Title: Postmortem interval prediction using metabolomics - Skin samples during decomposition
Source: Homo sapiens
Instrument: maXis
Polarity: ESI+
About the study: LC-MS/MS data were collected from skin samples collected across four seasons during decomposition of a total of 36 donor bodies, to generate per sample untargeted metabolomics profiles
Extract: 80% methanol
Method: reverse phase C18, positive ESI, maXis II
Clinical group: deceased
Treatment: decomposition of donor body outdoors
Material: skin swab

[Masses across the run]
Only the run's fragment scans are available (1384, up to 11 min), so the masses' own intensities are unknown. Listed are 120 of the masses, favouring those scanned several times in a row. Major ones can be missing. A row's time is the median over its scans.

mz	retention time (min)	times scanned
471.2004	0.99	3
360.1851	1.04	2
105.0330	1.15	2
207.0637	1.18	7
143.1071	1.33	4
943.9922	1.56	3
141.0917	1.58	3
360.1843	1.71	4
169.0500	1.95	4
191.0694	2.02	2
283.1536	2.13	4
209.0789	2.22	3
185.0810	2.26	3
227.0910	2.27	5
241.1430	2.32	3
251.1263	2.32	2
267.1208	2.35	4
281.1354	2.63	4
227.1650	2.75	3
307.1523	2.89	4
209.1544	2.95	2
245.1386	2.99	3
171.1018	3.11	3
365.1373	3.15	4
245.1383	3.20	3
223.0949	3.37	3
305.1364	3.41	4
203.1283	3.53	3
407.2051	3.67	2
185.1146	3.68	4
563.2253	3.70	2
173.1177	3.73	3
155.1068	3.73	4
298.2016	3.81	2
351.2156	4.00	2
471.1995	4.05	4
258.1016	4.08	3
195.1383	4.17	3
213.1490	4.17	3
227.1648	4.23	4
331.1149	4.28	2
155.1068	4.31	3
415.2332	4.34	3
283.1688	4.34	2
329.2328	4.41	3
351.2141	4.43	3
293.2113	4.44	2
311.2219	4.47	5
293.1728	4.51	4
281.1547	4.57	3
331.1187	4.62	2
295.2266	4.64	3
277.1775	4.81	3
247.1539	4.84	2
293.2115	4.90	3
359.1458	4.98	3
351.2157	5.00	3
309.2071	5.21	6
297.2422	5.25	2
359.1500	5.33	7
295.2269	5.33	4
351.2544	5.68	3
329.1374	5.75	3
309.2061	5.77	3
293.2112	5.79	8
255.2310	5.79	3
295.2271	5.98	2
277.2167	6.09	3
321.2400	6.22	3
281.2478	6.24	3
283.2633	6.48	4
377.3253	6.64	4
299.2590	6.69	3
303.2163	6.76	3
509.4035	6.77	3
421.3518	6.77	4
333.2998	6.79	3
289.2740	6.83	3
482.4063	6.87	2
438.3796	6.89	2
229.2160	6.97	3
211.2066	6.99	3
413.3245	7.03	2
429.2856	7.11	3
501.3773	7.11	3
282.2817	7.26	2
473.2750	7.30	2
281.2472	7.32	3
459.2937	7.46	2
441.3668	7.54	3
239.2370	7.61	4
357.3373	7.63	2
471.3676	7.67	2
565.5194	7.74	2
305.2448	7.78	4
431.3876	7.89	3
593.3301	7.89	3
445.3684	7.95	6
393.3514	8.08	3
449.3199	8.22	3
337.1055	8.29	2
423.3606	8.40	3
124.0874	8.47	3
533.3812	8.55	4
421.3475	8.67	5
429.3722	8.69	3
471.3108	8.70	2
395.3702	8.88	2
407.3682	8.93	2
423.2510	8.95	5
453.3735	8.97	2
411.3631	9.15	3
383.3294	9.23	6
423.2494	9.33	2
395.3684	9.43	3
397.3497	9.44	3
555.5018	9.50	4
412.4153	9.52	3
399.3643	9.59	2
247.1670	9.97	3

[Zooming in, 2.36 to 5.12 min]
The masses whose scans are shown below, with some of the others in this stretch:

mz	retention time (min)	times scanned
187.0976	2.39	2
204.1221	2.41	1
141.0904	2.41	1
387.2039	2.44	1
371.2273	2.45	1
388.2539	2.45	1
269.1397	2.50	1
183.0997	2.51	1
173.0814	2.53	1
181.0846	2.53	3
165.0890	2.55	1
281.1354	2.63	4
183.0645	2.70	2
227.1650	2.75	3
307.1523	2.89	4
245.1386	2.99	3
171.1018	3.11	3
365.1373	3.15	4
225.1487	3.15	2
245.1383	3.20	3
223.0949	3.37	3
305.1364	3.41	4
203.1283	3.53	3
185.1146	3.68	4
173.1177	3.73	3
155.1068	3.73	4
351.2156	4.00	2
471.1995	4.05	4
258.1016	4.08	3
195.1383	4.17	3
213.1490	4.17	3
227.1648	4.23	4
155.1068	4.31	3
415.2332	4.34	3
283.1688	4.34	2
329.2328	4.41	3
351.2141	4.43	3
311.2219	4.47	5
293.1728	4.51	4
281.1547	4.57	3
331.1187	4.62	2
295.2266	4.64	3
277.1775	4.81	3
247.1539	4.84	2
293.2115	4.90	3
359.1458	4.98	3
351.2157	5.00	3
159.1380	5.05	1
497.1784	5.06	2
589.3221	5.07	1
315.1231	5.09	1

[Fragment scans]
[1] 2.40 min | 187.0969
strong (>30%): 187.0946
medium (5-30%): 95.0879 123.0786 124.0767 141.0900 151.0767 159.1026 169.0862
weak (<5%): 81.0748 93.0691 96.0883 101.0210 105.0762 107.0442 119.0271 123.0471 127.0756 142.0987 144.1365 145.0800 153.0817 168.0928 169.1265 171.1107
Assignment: Assigned ions: 169.0862 C9H13O3+, 159.1026 C8H15O3+, 151.0767 C9H11O2+. Ion C9H15O4+, likely [M+H]+ of C9H14O4; structure open.

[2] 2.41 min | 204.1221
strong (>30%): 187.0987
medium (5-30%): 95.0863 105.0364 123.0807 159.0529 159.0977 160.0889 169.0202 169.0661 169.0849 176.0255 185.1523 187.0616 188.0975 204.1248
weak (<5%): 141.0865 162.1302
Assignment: Composition C9H18NO4+; not identified further. A better scan would help confirm this.

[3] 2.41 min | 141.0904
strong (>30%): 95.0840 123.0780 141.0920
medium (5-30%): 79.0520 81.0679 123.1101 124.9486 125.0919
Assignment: Ion C8H13O2+, likely [M+H]+ of C8H12O2; structure open.

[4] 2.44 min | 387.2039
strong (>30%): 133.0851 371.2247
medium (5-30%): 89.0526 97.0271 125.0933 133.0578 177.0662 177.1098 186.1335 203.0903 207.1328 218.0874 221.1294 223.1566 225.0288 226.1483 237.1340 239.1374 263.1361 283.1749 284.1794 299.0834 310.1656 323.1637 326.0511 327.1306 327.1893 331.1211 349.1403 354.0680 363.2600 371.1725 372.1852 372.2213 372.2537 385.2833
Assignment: Ion formula probably C19H31O8+. A better scan would help confirm this. Some main peaks are unassigned, so the spectrum may be mixed.

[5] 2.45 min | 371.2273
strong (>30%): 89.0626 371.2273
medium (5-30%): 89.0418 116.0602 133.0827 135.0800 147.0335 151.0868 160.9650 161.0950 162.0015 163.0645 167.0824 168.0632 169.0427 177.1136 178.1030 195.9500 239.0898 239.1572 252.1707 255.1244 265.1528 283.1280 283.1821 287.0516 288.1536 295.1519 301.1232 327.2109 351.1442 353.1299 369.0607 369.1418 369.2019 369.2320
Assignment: Composition C16H35O9+; not identified further. A better scan would help confirm this.

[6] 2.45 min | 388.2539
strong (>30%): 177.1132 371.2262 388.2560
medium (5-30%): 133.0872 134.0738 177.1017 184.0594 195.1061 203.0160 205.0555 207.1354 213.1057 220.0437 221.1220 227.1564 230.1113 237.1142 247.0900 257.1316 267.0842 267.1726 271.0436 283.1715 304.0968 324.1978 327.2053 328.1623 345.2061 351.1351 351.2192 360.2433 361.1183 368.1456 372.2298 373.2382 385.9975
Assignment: Ion formula probably C16H38NO9+. This ion alone may not settle the call.

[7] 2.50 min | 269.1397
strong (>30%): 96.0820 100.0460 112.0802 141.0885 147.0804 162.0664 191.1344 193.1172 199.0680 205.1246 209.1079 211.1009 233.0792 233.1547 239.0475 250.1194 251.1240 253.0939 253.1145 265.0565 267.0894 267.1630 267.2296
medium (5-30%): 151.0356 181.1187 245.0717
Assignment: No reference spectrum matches. No confident formula. Losses from the precursor: CH2O2 + H2O to 205.1246. Small ions: 96.0820 C6H10N+.

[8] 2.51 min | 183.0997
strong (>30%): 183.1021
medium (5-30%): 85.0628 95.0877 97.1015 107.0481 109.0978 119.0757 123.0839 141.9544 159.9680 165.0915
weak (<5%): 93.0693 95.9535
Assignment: Ion formula probably C10H15O3+. A better scan would help confirm this.

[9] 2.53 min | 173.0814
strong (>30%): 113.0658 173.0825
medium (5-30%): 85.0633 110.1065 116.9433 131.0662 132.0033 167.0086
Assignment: Ion formula probably C8H13O4+. A better scan would help confirm this.

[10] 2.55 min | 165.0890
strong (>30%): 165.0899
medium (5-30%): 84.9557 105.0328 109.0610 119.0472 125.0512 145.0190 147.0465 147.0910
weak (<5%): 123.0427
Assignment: Ion formula probably C10H13O2+. A better scan would help confirm this.

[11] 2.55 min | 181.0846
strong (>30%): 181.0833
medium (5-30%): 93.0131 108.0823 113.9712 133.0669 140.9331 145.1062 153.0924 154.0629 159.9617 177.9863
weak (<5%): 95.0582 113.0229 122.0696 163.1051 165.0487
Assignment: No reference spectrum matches. No confident formula. Losses from the precursor: C5H8 to 113.0229. Small ions: 108.0823 C7H10N+.

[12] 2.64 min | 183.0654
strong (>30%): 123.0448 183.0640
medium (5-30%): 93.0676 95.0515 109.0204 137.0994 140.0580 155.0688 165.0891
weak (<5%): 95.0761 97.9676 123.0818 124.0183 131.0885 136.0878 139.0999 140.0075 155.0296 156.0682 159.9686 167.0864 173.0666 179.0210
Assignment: Assigned ions: 155.0688 C8H11O3+, 123.0448 C7H7O2+. Ion C9H11O4+, likely [M+H]+ of C9H10O4; structure open.
Possible structures for C9H10O4 [M+H]+ (probability): 16% Syringaldehyde, COc1cc(C=O)cc(OC)c1O | 4% COC(=O)C12C=CC(OO1)C1CC12 | 80% not listed

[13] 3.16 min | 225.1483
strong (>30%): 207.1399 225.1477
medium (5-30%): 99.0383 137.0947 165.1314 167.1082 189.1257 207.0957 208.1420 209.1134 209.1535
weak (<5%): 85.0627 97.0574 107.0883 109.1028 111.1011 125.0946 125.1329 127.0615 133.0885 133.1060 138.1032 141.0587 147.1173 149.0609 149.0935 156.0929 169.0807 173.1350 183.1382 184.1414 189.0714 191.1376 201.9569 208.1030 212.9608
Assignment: Fragment formulas: 207.1399 C13H19O2+, 189.1257 C13H17O+, 183.1382 C11H19O2+, 167.1082 C10H15O2+, 137.0947 C9H13O+, 109.1028 C8H13+. Composition C13H21O3+; not identified further.
Possible structures for C13H20O3 [M+H]+ (probability): 8% Annuionone A, CC(=O)CCC1C2(C)COC1(C)CC(=O)C2 | 4% CC1C=CC2(O)C(C)(C)CC(=O)CC2(C)O1 | 88% not listed

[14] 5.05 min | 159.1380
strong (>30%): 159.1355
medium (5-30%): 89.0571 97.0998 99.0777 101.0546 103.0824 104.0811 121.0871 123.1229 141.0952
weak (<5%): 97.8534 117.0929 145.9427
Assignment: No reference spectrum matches. No confident formula. Small ions: 117.0929 C6H13O2+, 97.0998 C7H13+.

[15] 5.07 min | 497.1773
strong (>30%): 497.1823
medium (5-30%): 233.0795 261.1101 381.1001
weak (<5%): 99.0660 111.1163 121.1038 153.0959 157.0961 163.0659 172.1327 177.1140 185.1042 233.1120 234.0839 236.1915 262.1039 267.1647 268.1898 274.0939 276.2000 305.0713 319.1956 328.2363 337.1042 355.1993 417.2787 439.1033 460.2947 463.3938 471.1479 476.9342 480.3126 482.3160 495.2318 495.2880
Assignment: Composition C25H30NaO9+; not identified further. A better scan would help confirm this.

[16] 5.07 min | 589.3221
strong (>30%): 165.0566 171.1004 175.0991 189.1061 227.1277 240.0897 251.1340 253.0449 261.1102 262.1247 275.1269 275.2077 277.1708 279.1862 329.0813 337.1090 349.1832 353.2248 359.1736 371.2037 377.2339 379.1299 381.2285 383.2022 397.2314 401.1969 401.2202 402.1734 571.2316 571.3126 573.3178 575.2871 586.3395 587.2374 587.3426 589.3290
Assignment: Composition C29H49O12+; not identified further. A better scan would help confirm this. Some main peaks are unassigned, so the spectrum may be mixed.

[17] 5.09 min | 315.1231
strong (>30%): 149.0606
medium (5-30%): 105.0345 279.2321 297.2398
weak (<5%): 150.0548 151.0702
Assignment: [M+H]+ of C18H18O5, probably Diethylene glycol dibenzoate, O=C(OCCOCCOC(=O)c1ccccc1)c1ccccc1. A better scan would help confirm this.
Possible structures for C18H18O5 [M+H]+ (probability): 83% Diethylene glycol dibenzoate, O=C(OCCOCCOC(=O)c1ccccc1)c1ccccc1 | 17% not listed

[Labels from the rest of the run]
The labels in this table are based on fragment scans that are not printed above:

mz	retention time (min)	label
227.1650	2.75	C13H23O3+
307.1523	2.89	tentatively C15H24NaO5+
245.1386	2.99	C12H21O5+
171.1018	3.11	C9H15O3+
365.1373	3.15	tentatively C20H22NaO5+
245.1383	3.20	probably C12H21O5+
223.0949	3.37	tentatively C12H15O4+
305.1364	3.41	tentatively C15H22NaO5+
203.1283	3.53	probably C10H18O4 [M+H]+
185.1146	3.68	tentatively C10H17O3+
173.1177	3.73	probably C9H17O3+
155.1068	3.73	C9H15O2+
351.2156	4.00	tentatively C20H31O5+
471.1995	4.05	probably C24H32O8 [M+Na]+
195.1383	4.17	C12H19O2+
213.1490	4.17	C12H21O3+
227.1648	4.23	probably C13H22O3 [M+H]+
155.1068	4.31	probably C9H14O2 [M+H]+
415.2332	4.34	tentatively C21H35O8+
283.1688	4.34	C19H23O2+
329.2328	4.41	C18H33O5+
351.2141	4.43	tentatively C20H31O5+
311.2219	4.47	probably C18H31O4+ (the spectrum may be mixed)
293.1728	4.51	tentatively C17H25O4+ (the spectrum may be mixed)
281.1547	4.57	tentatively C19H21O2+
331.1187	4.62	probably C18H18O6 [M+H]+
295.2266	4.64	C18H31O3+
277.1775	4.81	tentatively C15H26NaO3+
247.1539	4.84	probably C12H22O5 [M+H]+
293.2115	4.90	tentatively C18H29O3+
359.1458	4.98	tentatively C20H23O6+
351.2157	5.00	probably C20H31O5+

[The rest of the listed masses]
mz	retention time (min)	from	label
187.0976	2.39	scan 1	probably C9H14O4 [M+H]+
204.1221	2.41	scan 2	probably C9H18NO4+
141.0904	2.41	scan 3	probably C8H12O2 [M+H]+
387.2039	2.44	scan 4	tentatively C19H31O8+ (the spectrum may be mixed)
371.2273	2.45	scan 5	probably C16H35O9+, in a PEG-type series, so probably a contaminant
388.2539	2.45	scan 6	tentatively C16H38NO9+
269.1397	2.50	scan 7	unassigned
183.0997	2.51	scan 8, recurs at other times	tentatively C10H15O3+ (perhaps background, or a peak's tail)
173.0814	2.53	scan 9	tentatively C8H13O4+
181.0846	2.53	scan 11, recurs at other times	unassigned (perhaps background, or a peak's tail)
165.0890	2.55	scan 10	tentatively C10H13O2+
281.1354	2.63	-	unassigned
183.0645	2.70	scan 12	probably C9H10O4 [M+H]+
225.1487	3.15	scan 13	C13H21O3+
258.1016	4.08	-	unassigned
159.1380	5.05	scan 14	unassigned
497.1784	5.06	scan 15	probably C25H30NaO9+
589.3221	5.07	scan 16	probably C29H49O12+ (the spectrum may be mixed)
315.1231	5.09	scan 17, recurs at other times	likely Diethylene glycol dibenzoate, C18H18O5 [M+H]+, usually a lab contaminant (perhaps background, or a peak's tail)